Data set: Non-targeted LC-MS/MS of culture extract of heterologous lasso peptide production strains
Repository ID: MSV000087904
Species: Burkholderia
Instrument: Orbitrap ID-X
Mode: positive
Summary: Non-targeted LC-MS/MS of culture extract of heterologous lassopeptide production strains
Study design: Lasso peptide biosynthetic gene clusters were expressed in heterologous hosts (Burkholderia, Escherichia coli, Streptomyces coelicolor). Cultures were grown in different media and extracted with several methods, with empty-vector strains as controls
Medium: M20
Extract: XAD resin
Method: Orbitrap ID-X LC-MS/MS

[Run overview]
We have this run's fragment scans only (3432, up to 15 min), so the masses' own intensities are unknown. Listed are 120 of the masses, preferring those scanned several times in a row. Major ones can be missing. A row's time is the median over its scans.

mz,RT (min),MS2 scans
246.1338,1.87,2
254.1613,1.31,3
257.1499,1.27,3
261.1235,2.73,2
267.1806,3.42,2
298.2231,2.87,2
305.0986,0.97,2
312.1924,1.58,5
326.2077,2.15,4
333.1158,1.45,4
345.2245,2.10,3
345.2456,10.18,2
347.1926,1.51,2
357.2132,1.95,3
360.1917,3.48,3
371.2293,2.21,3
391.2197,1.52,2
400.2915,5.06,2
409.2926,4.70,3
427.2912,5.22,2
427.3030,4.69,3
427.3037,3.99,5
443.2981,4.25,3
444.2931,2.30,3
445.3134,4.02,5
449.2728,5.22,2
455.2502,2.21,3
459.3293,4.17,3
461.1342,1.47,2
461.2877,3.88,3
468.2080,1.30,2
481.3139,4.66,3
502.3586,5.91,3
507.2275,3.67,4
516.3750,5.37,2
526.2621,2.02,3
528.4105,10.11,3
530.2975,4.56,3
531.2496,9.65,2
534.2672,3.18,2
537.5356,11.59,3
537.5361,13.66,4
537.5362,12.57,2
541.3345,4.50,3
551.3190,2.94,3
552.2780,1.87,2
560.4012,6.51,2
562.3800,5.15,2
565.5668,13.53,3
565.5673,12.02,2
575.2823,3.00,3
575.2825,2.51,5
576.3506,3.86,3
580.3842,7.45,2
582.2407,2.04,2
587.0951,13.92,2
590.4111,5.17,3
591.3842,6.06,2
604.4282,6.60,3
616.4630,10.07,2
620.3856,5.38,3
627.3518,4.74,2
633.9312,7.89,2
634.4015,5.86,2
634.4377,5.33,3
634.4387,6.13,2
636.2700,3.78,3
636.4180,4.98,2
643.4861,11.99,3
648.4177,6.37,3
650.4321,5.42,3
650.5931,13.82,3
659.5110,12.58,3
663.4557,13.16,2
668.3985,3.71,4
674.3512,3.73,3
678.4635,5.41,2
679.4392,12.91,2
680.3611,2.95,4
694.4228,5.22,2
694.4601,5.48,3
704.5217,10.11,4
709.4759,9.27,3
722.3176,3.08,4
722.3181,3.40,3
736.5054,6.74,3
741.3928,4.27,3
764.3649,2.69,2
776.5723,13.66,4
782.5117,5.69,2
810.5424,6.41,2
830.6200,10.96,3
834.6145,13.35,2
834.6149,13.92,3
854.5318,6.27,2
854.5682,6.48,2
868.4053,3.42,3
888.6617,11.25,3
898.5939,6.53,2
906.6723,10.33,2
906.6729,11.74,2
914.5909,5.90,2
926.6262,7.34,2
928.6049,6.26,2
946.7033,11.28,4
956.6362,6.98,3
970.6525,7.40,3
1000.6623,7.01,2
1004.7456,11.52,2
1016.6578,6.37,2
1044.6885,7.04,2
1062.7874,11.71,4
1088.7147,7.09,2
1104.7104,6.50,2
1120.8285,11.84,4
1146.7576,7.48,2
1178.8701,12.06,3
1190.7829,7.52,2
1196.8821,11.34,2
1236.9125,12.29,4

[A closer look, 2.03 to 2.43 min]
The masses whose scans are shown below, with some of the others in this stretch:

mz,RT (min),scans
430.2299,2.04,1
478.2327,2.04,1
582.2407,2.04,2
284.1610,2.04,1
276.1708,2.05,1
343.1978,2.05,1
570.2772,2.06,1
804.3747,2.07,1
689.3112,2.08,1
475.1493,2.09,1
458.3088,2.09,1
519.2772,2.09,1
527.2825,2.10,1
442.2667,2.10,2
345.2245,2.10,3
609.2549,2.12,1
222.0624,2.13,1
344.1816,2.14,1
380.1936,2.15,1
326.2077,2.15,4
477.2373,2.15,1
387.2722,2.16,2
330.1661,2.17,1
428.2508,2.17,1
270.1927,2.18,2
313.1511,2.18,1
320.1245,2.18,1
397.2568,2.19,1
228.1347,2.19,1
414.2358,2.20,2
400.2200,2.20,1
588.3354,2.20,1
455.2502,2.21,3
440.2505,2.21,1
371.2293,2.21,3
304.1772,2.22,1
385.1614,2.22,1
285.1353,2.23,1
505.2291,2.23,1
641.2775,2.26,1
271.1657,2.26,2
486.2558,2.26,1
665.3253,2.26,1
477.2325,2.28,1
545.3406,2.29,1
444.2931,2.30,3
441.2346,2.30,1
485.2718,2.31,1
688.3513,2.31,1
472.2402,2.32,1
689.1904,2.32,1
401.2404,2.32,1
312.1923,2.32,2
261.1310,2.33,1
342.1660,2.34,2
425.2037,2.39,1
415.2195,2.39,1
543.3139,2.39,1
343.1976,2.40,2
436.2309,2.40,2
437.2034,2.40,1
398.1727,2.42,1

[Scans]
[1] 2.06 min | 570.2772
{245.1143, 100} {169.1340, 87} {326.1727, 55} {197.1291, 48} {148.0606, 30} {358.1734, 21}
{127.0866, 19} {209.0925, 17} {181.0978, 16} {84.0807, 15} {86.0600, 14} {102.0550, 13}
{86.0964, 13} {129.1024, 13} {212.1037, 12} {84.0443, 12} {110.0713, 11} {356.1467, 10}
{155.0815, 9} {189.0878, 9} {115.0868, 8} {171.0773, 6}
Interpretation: Low-mass fragments fit 169.1340 C9H17N2O+, 155.0815 C7H11N2O2+, 129.1024 C6H13N2O+, 127.0866 C6H11N2O+, 115.0868 C5H11N2O+, 110.0713 C5H8N3+, 102.0550 C4H8NO2+, 86.0964 C5H12N+, 86.0600 C4H8NO+, 84.0807 C5H10N+, 84.0443 C4H6NO+. Candidate ion formulas, none certain: C25H40N5O10+ 0.08.

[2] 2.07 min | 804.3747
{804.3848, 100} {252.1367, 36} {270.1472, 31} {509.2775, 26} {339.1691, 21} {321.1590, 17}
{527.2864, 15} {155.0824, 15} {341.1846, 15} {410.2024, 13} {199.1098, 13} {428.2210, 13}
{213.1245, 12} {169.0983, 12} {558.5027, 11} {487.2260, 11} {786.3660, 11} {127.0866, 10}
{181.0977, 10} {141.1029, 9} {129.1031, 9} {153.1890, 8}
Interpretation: Low-mass fragments fit 141.1029 C7H13N2O+, 127.0866 C6H11N2O+.

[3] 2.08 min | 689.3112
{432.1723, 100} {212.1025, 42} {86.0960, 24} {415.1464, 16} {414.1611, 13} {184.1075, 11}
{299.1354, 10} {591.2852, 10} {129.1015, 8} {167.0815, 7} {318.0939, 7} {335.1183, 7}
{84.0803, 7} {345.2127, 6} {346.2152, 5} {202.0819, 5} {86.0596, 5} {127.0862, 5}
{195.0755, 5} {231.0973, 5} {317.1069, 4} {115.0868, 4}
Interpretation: Low-mass fragments fit 167.0815 C8H11N2O2+, 86.0960 C5H12N+, 86.0596 C4H8NO+, 84.0803 C5H10N+. Often a marker: 86.0960 (leucine or isoleucine immonium); isomers are possible.

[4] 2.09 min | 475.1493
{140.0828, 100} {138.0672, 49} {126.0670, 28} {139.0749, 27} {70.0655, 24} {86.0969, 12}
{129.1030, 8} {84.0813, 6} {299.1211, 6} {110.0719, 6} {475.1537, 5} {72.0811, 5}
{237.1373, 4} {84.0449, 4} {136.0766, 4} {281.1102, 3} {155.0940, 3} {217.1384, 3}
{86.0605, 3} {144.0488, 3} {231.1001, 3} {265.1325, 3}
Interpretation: Tentative composition C18H27N4O9S+. Estimated probability 0.78. Class: Carboxylic acids and derivatives. A better scan would help confirm this.
Peak formulas, by exact mass:
- 70.0655: C4H8N+
- 72.0811: C4H10N+
- 84.0813: C5H10N+
- 86.0969: C5H12N+
- 110.0719: C5H8N3+
- 126.0670: C5H8N3O+
- 129.1030: C6H13N2O+
- 138.0672: C8H10O2+•
- 139.0749: C8H11O2+
- 237.1373: C8H21N4O2S+
- 299.1211: C17H19N2OS+
- 475.1537: C18H27N4O9S+ (precursor)

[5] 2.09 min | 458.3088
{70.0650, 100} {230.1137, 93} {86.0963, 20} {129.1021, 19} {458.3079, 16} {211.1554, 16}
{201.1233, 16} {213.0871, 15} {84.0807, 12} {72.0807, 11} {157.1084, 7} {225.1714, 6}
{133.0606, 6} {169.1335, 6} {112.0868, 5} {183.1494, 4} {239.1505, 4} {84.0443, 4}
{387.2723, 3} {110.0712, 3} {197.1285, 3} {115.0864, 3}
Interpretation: Tentative composition C20H40N7O5+. Estimated probability 0.70.
Peak formulas, by exact mass:
- 70.0650: C4H8N+
- 72.0807: C4H10N+
- 84.0443: C4H6NO+
- 84.0807: C5H10N+
- 86.0963: C5H12N+
- 112.0868: C5H10N3+
- 129.1021: C6H13N2O+
- 133.0606: C4H9N2O3+
- 157.1084: C6H13N4O+
- 169.1335: C9H17N2O+
- 183.1494: C10H19N2O+
- 201.1233: C9H17N2O3+
- 211.1554: C10H19N4O+
- 213.0871: C9H13N2O4+
- 225.1714: C11H21N4O+
- 239.1505: C11H19N4O2+
- 458.3079: C20H40N7O5+ (precursor)

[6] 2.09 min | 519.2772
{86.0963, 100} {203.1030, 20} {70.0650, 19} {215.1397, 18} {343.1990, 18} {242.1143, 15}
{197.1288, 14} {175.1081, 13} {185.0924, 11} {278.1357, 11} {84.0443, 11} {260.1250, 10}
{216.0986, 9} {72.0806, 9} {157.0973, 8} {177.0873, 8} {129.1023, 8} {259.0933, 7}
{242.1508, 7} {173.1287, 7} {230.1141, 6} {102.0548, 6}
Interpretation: Low-mass fragments fit 173.1287 C8H17N2O2+, 157.0973 C7H13N2O2+, 129.1023 C6H13N2O+, 102.0548 C4H8NO2+, 86.0963 C5H12N+, 84.0443 C4H6NO+, 72.0806 C4H10N+, 70.0650 C4H8N+. Often a marker: 86.0963 (leucine or isoleucine immonium), 70.0650 (proline immonium); isomers are possible.

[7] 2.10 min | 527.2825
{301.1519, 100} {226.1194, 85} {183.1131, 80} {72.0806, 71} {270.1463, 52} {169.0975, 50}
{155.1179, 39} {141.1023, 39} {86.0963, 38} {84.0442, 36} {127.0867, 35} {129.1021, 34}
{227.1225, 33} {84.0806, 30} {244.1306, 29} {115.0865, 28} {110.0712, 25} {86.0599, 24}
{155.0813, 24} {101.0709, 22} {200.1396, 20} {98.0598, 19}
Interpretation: Ion C23H39N6O8+, likely [M+H]+ of C23H38N6O8; structure open. Estimated probability 0.89. Class: Polypeptides. A better scan would help confirm this.
Chance of each structure for C23H38N6O8 [M+H]+:
- 0.08 CC(C)CC(NC(=O)CN)C(=O)NC(C)C(=O)NCC(=O)N1CCCC1C(=O)N1C(O)CCC1C(=O)O
- 0.04 CC(C)CC(NC(=O)CN)C(=O)NC(C)C(=O)NCC(=O)N1CCCC1C(=O)N1CC(O)CC1C(=O)O (in silico)
- 0.88 not listed
Peak formulas, by exact mass:
- 72.0806: C4H10N+
- 84.0442: C4H6NO+
- 84.0806: C5H10N+
- 86.0599: C4H8NO+
- 86.0963: C5H12N+
- 98.0598: C5H8NO+
- 101.0709: C4H9N2O+
- 110.0712: C5H8N3+
- 115.0865: C5H11N2O+
- 127.0867: C6H11N2O+
- 129.1021: C6H13N2O+
- 141.1023: C7H13N2O+
- 155.0813: C7H11N2O2+
- 155.1179: C8H15N2O+
- 169.0975: C8H13N2O2+
- 183.1131: C9H15N2O2+
- 200.1396: C9H18N3O2+
- 226.1194: C10H16N3O3+

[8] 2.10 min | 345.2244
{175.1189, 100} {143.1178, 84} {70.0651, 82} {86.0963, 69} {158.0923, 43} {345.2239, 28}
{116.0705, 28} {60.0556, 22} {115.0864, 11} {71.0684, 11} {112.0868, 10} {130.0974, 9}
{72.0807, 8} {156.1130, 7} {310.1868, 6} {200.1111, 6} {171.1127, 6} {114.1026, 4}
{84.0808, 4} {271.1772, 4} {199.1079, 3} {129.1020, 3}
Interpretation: Tentatively Gly-Ile-Arg, CCC(C)C(NC(=O)CN)C(=O)NC(CCCN=C(N)N)C(=O)O or a related isomer (C14H28N6O4, [M+H]+). Estimated probability 0.52. Class: Polypeptides.
Peak formulas, by exact mass:
- 70.0651: C4H8N+
- 72.0807: C4H10N+
- 86.0963: C5H12N+
- 112.0868: C5H10N3+
- 114.1026: C5H12N3+
- 115.0864: C5H11N2O+
- 116.0705: C5H10NO2+
- 130.0974: C5H12N3O+
- 143.1178: C7H15N2O+
- 156.1130: C7H14N3O+
- 158.0923: C6H12N3O2+
- 171.1127: C8H15N2O2+
- 175.1189: C6H15N4O2+
- 310.1868: C14H24N5O3+ (loss of H2O + NH3)
- 345.2239: C14H29N6O4+ (precursor)

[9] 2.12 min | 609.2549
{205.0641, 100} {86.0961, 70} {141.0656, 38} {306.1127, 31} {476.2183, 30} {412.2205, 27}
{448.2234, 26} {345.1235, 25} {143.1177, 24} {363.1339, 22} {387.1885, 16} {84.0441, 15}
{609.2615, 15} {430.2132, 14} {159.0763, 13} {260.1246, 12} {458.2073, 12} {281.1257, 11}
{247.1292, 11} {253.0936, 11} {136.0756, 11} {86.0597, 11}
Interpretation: Low-mass fragments fit 159.0763 C6H11N2O3+, 143.1177 C7H15N2O+, 141.0656 C6H9N2O2+, 136.0756 C8H10NO+, 86.0961 C5H12N+, 86.0597 C4H8NO+, 84.0441 C4H6NO+. Often a marker: 86.0961 (leucine or isoleucine immonium), 84.0441 (glutamate or glutamine fragment); isomers are possible.

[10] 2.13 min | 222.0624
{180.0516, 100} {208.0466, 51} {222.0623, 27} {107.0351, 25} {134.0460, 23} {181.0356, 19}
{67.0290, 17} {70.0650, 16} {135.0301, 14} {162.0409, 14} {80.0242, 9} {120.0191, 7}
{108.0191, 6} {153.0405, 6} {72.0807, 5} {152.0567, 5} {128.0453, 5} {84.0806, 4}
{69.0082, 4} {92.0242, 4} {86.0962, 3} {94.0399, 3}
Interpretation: Tentatively COC(=O)c1cnc2nc(N)[nH]c(=O)c2n1 or a related isomer (C8H7N5O3, [M+H]+). Estimated probability 0.51. Class: Pteridines and derivatives.
Chance of each structure for C8H7N5O3 [M+H]+:
- 0.33 COC(=O)c1cnc2nc(N)[nH]c(=O)c2n1
- 0.67 not listed
Peak formulas, by exact mass:
- 67.0290: C3H3N2+
- 69.0082: C2HN2O+
- 80.0242: C3H2N3+
- 107.0351: C4H3N4+
- 108.0191: C4H2N3O+
- 128.0453: C4H6N3O2+ (loss of C4H2N2O)
- 134.0460: C5H4N5+ (loss of C3H4O3)
- 135.0301: C5H3N4O+ (loss of C3H5NO2)
- 152.0567: C5H6N5O+ (loss of C3H2O2)
- 153.0405: C5H5N4O2+ (loss of C3H3NO)
- 162.0409: C6H4N5O+ (loss of C2H4O2)
- 180.0516: C6H6N5O2+ (loss of C2H2O)
- 181.0356: C6H5N4O3+ (loss of C2H3N)
- 208.0466: C7H6N5O3+ (loss of CH2)
- 222.0623: C8H8N5O3+ (precursor)

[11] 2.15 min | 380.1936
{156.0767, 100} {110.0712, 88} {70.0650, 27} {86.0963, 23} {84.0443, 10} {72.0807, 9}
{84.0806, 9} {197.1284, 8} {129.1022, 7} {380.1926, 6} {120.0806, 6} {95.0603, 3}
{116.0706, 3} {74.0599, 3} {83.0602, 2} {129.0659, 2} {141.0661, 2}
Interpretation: Tentative composition C17H26N5O5+. Estimated probability 0.74.
Peak formulas, by exact mass:
- 70.0650: C4H8N+
- 72.0807: C4H10N+
- 84.0443: C4H6NO+
- 84.0806: C5H10N+
- 86.0963: C5H12N+
- 110.0712: C5H8N3+
- 120.0806: C8H10N+
- 129.1022: C6H13N2O+
- 156.0767: C6H10N3O2+
- 197.1284: C10H17N2O2+
- 380.1926: C17H26N5O5+ (precursor)

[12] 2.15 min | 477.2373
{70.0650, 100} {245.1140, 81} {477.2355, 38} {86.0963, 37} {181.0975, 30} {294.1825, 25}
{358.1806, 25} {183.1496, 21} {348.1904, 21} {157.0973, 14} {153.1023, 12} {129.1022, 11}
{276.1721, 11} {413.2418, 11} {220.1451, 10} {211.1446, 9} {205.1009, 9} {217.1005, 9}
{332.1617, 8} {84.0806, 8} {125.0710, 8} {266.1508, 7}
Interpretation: Low-mass fragments fit 157.0973 C7H13N2O2+, 153.1023 C8H13N2O+, 129.1022 C6H13N2O+, 125.0710 C6H9N2O+, 86.0963 C5H12N+, 84.0806 C5H10N+, 70.0650 C4H8N+. Often a marker: 86.0963 (leucine or isoleucine immonium), 70.0650 (proline immonium); isomers are possible. Candidate ion formulas, none certain: C28H33N2O5+ 0.13.

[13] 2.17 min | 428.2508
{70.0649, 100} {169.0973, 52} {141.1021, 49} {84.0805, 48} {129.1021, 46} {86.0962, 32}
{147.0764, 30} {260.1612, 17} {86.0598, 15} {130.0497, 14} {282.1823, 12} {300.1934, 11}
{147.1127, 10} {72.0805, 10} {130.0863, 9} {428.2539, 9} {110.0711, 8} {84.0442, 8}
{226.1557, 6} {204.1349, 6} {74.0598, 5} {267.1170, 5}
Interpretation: Ion C19H34N5O6+, likely [M+H]+ of C19H33N5O6; structure open. Estimated probability 0.83.
Peak formulas, by exact mass:
- 70.0649: C4H8N+
- 72.0805: C4H10N+
- 74.0598: C3H8NO+
- 84.0442: C4H6NO+
- 84.0805: C5H10N+
- 86.0598: C4H8NO+
- 86.0962: C5H12N+
- 110.0711: C5H8N3+
- 129.1021: C6H13N2O+
- 130.0497: C5H8NO3+
- 130.0863: C6H12NO2+
- 141.1021: C7H13N2O+
- 147.0764: C5H11N2O3+
- 147.1127: C6H15N2O2+
- 169.0973: C8H13N2O2+
- 204.1349: C8H18N3O3+
- 226.1557: C11H20N3O2+
- 260.1612: C11H22N3O4+
- 428.2539: C19H34N5O6+ (precursor)

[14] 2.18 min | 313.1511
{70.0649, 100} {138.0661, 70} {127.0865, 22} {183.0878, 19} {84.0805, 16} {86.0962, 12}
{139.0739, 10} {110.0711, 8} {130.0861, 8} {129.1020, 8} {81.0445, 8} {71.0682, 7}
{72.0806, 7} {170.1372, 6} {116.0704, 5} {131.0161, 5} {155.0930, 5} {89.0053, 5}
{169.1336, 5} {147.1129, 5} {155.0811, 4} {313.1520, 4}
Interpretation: Tentative composition C13H21N4O5+. This spectrum alone may not be enough to confirm it. Estimated probability 0.69.
Peak formulas, by exact mass:
- 70.0649: C4H8N+
- 72.0806: C4H10N+
- 81.0445: C4H5N2+
- 84.0805: C5H10N+
- 86.0962: C5H12N+
- 110.0711: C5H8N3+
- 116.0704: C5H10NO2+
- 127.0865: C6H11N2O+
- 129.1020: C6H13N2O+
- 130.0861: C6H12NO2+
- 138.0661: C6H8N3O+
- 147.1129: C6H15N2O2+
- 155.0811: C7H11N2O2+
- 155.0930: C6H11N4O+
- 169.1336: C9H17N2O+
- 183.0878: C7H11N4O2+
- 313.1520: C13H21N4O5+ (precursor)

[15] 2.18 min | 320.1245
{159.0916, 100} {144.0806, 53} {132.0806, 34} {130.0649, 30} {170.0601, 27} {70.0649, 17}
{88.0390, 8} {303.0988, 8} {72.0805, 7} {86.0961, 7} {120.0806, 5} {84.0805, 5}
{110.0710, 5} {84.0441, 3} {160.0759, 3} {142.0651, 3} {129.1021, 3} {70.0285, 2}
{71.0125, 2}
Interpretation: Tentatively Tryptophyl-Aspartate, NC(Cc1c[nH]c2ccccc12)C(=O)NC(CC(=O)O)C(=O)O or a related isomer (C15H17N3O5, [M+H]+). Estimated probability 0.70. Class: Carboxylic acids and derivatives.
Peak formulas, by exact mass:
- 70.0649: C4H8N+
- 72.0805: C4H10N+
- 84.0805: C5H10N+
- 86.0961: C5H12N+
- 88.0390: C3H6NO2+
- 110.0710: C5H8N3+
- 120.0806: C8H10N+
- 130.0649: C9H8N+
- 132.0806: C9H10N+
- 144.0806: C10H10N+
- 159.0916: C10H11N2+
- 170.0601: C11H8NO+
- 303.0988: C15H15N2O5+ (loss of NH3)

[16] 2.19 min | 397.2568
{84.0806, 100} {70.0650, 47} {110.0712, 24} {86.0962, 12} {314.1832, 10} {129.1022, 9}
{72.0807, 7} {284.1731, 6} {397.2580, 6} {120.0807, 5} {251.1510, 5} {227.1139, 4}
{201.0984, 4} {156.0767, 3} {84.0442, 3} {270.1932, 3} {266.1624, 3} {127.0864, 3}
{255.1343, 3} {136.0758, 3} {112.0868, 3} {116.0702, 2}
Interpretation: Tentative composition C18H33N6O4+. This spectrum alone may not be enough to confirm it. Estimated probability 0.51.
Peak formulas, by exact mass:
- 70.0650: C4H8N+
- 72.0807: C4H10N+
- 84.0806: C5H10N+
- 86.0962: C5H12N+
- 110.0712: C5H8N3+
- 120.0807: C8H10N+
- 129.1022: C6H13N2O+
- 201.0984: C7H13N4O3+
- 227.1139: C9H15N4O3+
- 251.1510: C12H19N4O2+
- 314.1832: C13H24N5O4+ (loss of C5H9N)
- 397.2580: C18H33N6O4+ (precursor)

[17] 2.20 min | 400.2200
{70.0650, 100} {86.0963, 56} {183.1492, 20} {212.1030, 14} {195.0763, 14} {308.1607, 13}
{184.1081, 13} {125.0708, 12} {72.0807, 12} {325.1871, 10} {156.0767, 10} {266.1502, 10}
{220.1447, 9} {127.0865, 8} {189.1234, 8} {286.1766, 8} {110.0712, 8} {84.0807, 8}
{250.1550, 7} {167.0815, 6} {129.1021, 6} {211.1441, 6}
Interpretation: Ion C17H30N5O6+, likely [M+H]+ of C17H29N5O6; structure open. Estimated probability 0.86. Class: Polypeptides. A better scan would help confirm this.
Peak formulas, by exact mass:
- 70.0650: C4H8N+
- 72.0807: C4H10N+
- 84.0807: C5H10N+
- 86.0963: C5H12N+
- 110.0712: C5H8N3+
- 125.0708: C6H9N2O+
- 127.0865: C6H11N2O+
- 129.1021: C6H13N2O+
- 156.0767: C6H10N3O2+
- 167.0815: C8H11N2O2+
- 183.1492: C10H19N2O+
- 184.1081: C8H14N3O2+
- 189.1234: C8H17N2O3+
- 195.0763: C9H11N2O3+
- 211.1441: C11H19N2O2+
- 212.1030: C9H14N3O3+
- 220.1447: C12H18N3O+
- 250.1550: C13H20N3O2+
- 266.1502: C13H20N3O3+
- 286.1766: C13H24N3O4+
- 308.1607: C15H22N3O4+ (loss of C2H8N2O2)
- 325.1871: C15H25N4O4+ (loss of C2H5NO2)

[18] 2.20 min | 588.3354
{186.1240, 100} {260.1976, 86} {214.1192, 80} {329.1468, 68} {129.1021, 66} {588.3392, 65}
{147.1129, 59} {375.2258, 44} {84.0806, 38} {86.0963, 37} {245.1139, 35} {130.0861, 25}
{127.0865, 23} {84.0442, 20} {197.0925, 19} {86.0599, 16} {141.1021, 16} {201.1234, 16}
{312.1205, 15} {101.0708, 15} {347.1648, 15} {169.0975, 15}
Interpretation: Low-mass fragments fit 147.1129 C6H15N2O2+, 141.1021 C7H13N2O+, 130.0861 C6H12NO2+, 129.1021 C6H13N2O+, 127.0865 C6H11N2O+, 101.0708 C4H9N2O+, 86.0963 C5H12N+, 86.0599 C4H8NO+, 84.0806 C5H10N+, 84.0442 C4H6NO+. Often a marker: 86.0963 (leucine or isoleucine immonium), 84.0806 (lysine or pipecolate immonium), 84.0442 (glutamate or glutamine fragment); isomers are possible.

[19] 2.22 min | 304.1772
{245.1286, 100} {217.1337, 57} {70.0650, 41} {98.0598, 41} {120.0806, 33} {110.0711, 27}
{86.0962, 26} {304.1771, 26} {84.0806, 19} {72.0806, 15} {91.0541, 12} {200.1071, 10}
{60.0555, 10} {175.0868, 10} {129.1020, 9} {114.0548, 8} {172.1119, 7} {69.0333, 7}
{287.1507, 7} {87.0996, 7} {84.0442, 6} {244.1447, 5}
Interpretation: Tentatively N=C(N)NCCCC1NC(=O)C(Cc2ccccc2)NC1=O or a related isomer (C15H21N5O2, [M+H]+). Estimated probability 0.53. Class: Carboxylic acids and derivatives.
Peak formulas, by exact mass:
- 69.0333: C4H5O+
- 70.0650: C4H8N+
- 72.0806: C4H10N+
- 84.0442: C4H6NO+
- 84.0806: C5H10N+
- 86.0962: C5H12N+
- 91.0541: C7H7+
- 98.0598: C5H8NO+
- 110.0711: C5H8N3+
- 114.0548: C5H8NO2+
- 120.0806: C8H10N+
- 129.1020: C6H13N2O+
- 172.1119: C12H14N+
- 175.0868: C10H11N2O+
- 200.1071: C13H14NO+
- 217.1337: C13H17N2O+ (loss of C2H5N3O)
- 244.1447: C14H18N3O+ (loss of CH4N2O)
- 245.1286: C14H17N2O2+ (loss of CH5N3)
- 287.1507: C15H19N4O2+ (loss of NH3)
- 304.1771: C15H22N5O2+ (precursor)

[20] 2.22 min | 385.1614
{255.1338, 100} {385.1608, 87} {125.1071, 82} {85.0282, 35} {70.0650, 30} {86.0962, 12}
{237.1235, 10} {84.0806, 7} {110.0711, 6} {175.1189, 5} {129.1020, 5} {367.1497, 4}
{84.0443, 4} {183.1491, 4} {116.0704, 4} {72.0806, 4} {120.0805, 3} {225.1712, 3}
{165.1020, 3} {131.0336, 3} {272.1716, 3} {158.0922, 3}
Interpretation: Ion C17H25N2O8+, likely [M+H]+ of C17H24N2O8; structure open. Estimated probability 0.75.
Peak formulas, by exact mass:
- 70.0650: C4H8N+
- 84.0806: C5H10N+
- 85.0282: C4H5O2+
- 86.0962: C5H12N+
- 125.1071: C7H13N2+
- 129.1020: C6H13N2O+
- 237.1235: C12H17N2O3+
- 255.1338: C12H19N2O4+
- 367.1497: C17H23N2O7+ (loss of H2O)
- 385.1608: C17H25N2O8+ (precursor)

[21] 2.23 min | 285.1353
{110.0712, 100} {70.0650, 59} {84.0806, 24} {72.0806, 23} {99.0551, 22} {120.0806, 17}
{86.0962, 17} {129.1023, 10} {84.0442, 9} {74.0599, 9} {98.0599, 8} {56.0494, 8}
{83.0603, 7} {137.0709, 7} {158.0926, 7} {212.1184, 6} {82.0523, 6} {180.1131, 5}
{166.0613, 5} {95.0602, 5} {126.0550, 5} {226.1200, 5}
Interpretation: Tentatively CYCLO(-HIS-PHE), O=C1NC(Cc2cnc[nH]2)C(=O)NC1Cc1ccccc1 or a related isomer (C15H16N4O2, [M+H]+). Estimated probability 0.60. Class: Carboxylic acids and derivatives.
Peak formulas, by exact mass:
- 56.0494: C3H6N+
- 70.0650: C4H8N+
- 72.0806: C4H10N+
- 74.0599: C3H8NO+
- 83.0603: C4H7N2+
- 84.0442: C4H6NO+
- 84.0806: C5H10N+
- 86.0962: C5H12N+
- 95.0602: C5H7N2+
- 98.0599: C5H8NO+
- 99.0551: C4H7N2O+
- 110.0712: C5H8N3+
- 120.0806: C8H10N+
- 126.0550: C6H8NO2+
- 137.0709: C7H9N2O+
- 158.0926: C6H12N3O2+
- 166.0613: C7H8N3O2+
- 180.1131: C9H14N3O+
- 212.1184: C13H14N3+ (loss of C2H3NO2)

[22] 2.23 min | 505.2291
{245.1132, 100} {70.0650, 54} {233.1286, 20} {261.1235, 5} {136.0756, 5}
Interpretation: Composition C24H33N4O8+; not identified further. Estimated probability 1.00. Class: Polypeptides.
Peak formulas, by exact mass:
- 70.0650: C4H8N+
- 136.0756: C8H10NO+
- 233.1286: C13H17N2O2+
- 245.1132: C10H17N2O5+
- 261.1235: C14H17N2O3+

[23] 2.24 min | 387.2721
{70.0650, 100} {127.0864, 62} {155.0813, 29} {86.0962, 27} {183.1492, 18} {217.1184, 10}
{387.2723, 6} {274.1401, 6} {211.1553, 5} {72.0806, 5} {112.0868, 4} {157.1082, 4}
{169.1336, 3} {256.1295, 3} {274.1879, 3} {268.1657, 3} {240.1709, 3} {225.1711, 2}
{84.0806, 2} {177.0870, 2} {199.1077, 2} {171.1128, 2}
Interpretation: Ion C17H35N6O4+, likely [M+H]+ of C17H34N6O4; structure open. Estimated probability 0.89. Class: Polypeptides. A better scan would help confirm this.
Chance of each structure for C17H34N6O4 [M+H]+:
- 0.13 Arg-Val-Ile, CCC(C)C(NC(=O)C(NC(=O)C(N)CCCN=C(N)N)C(C)C)C(=O)O
- 0.08 Arg-Val-Leu, CC(C)CC(NC(=O)C(NC(=O)C(N)CCCN=C(N)N)C(C)C)C(=O)O
- 0.79 not listed
Peak formulas, by exact mass:
- 70.0650: C4H8N+
- 72.0806: C4H10N+
- 86.0962: C5H12N+
- 127.0864: C6H11N2O+
- 155.0813: C7H11N2O2+
- 183.1492: C10H19N2O+
- 211.1553: C10H19N4O+
- 217.1184: C9H17N2O4+
- 387.2723: C17H35N6O4+ (precursor)

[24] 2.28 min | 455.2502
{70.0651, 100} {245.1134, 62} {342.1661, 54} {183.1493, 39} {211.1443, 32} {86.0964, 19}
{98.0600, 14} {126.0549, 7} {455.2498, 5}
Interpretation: Ion C21H35N4O7+, likely [M+H]+ of C21H34N4O7; structure open. Estimated probability 1.00. Class: Polypeptides.
Chance of each structure for C21H34N4O7 [M+H]+:
- 0.09 CC(C)CC(N)C(=O)N1CCCC1C(=O)N1CCCC1C(=O)NC(CCC(=O)O)C(=O)O (in silico)
- 0.09 CCC(C)C(N)C(=O)N1CCCC1C(=O)N1CCCC1C(=O)NC(CCC(=O)O)C(=O)O (in silico)
- 0.82 not listed
Peak formulas, by exact mass:
- 70.0651: C4H8N+
- 86.0964: C5H12N+
- 98.0600: C5H8NO+
- 126.0549: C6H8NO2+
- 183.1493: C10H19N2O+
- 211.1443: C11H19N2O2+
- 245.1134: C10H17N2O5+
- 342.1661: C15H24N3O6+
- 455.2498: C21H35N4O7+ (precursor)

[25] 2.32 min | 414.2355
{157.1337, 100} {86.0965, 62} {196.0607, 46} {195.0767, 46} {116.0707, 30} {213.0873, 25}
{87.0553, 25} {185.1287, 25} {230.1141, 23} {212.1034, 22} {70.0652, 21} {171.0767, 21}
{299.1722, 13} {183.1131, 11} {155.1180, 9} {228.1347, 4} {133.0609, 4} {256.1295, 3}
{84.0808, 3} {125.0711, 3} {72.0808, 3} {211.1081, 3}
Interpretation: Ion C18H32N5O6+, likely [M+H]+ of C18H31N5O6; structure open. Estimated probability 0.98. Class: Polypeptides.
Chance of each structure for C18H31N5O6 [M+H]+:
- 0.08 CC(C)CC(NC(=O)C(C)N)C(=O)NC(CC(N)=O)C(=O)N1CCCC1C(=O)O (in silico)
- 0.05 CCC(C)C(NC(=O)C(C)N)C(=O)NC(CC(N)=O)C(=O)N1CCCC1C(=O)O (in silico)
- 0.87 not listed
Peak formulas, by exact mass:
- 70.0652: C4H8N+
- 86.0965: C5H12N+
- 87.0553: C3H7N2O+
- 116.0707: C5H10NO2+
- 155.1180: C8H15N2O+
- 157.1337: C8H17N2O+
- 171.0767: C7H11N2O3+
- 183.1131: C9H15N2O2+
- 185.1287: C9H17N2O2+
- 195.0767: C9H11N2O3+
- 212.1034: C9H14N3O3+
- 213.0873: C9H13N2O4+
- 228.1347: C10H18N3O3+
- 230.1141: C9H16N3O4+
- 299.1722: C13H23N4O4+

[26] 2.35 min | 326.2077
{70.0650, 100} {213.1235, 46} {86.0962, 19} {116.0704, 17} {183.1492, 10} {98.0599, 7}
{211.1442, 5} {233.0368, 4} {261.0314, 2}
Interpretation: Tentatively Ile-Pro-Pro, CCC(C)C(N)C(=O)N1CCCC1C(=O)N1CCCC1C(=O)O or a related isomer (C16H27N3O4, [M+H]+). Estimated probability 0.57. Class: Polypeptides.
Peak formulas, by exact mass:
- 70.0650: C4H8N+
- 86.0962: C5H12N+
- 98.0599: C5H8NO+
- 116.0704: C5H10NO2+
- 183.1492: C10H19N2O+
- 211.1442: C11H19N2O2+
- 213.1235: C10H17N2O3+

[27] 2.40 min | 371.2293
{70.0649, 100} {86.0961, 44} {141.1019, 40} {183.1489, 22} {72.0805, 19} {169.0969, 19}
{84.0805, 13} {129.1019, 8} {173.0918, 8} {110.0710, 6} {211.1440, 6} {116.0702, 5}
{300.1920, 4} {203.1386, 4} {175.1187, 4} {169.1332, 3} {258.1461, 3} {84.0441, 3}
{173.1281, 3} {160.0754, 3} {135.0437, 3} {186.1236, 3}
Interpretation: Ion C17H31N4O5+, likely [M+H]+ of C17H30N4O5; structure open. Estimated probability 0.98. Class: Polypeptides.
Chance of each structure for C17H30N4O5 [M+H]+:
- 0.19 CCC(C)C(NC(=O)C1CCCN1C(=O)C(C)N)C(=O)NC(C)C(=O)O (in silico)
- 0.81 not listed
Peak formulas, by exact mass:
- 70.0649: C4H8N+
- 72.0805: C4H10N+
- 84.0805: C5H10N+
- 86.0961: C5H12N+
- 110.0710: C5H8N3+
- 116.0702: C5H10NO2+
- 129.1019: C6H13N2O+
- 141.1019: C7H13N2O+
- 169.0969: C8H13N2O2+
- 173.0918: C7H13N2O3+
- 183.1489: C10H19N2O+
- 203.1386: C9H19N2O3+
- 211.1440: C11H19N2O2+
- 300.1920: C14H26N3O4+ (loss of C3H5NO)

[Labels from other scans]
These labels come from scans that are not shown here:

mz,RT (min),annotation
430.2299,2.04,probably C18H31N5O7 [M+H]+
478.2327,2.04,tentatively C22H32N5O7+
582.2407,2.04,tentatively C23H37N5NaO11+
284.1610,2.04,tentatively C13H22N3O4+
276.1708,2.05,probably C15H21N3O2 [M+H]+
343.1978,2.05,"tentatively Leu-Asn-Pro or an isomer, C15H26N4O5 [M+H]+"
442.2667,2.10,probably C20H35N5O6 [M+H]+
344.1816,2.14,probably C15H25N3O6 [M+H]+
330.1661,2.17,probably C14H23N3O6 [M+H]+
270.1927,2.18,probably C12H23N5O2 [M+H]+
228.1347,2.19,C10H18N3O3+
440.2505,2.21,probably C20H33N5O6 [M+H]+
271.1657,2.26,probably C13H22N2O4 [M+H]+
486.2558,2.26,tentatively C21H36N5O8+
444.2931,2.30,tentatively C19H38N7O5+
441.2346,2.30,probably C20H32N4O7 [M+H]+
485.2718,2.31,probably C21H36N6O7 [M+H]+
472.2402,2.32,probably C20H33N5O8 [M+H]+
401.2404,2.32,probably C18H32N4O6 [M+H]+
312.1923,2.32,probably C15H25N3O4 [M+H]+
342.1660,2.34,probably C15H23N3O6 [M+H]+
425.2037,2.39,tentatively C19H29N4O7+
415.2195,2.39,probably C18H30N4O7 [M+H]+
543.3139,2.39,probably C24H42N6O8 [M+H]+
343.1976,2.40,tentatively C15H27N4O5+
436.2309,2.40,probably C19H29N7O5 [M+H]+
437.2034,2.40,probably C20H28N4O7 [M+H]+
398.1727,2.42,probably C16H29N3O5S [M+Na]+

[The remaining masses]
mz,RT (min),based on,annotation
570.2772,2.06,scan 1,no label
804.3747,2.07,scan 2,no label
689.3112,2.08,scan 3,no label
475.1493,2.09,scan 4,tentatively C18H27N4O9S+
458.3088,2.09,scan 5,tentatively C20H40N7O5+
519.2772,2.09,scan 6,no label
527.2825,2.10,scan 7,probably C23H38N6O8 [M+H]+
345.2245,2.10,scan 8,"tentatively Gly-Ile-Arg or an isomer, C14H28N6O4 [M+H]+"
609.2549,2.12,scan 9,no label
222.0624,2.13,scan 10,"tentatively COC(=O)c1cnc2nc(N)[nH]c(=O)c2n1 or an isomer, C8H7N5O3 [M+H]+"
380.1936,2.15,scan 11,tentatively C17H26N5O5+
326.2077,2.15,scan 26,"tentatively Ile-Pro-Pro or an isomer, C16H27N3O4 [M+H]+"
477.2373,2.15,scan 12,no label
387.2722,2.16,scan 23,probably C17H34N6O4 [M+H]+
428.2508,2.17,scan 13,probably C19H33N5O6 [M+H]+
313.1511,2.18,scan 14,tentatively C13H21N4O5+
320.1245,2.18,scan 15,"tentatively Tryptophyl-Aspartate or an isomer, C15H17N3O5 [M+H]+"
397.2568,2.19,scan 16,tentatively C18H33N6O4+
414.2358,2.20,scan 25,probably C18H31N5O6 [M+H]+
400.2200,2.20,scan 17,probably C17H29N5O6 [M+H]+
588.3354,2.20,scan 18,no label
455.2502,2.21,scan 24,probably C21H34N4O7 [M+H]+
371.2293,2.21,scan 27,probably C17H30N4O5 [M+H]+
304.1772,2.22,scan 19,"tentatively N=C(N)NCCCC1NC(=O)C(Cc2ccccc2)NC1=O or an isomer, C15H21N5O2 [M+H]+"
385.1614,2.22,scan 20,probably C17H24N2O8 [M+H]+
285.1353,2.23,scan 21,"tentatively CYCLO(-HIS-PHE) or an isomer, C15H16N4O2 [M+H]+"
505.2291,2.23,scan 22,C24H33N4O8+
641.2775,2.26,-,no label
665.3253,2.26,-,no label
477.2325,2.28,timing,probably [M+Na]+ of the molecule that gives 455.2502 (C21H34N4O7)
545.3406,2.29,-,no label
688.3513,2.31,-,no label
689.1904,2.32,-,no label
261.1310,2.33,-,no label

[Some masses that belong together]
- At 2.21 min, 2 masses probably come from one molecule, C21H34N4O7: 455.2502 [M+H]+ and 477.2325 [M+Na]+.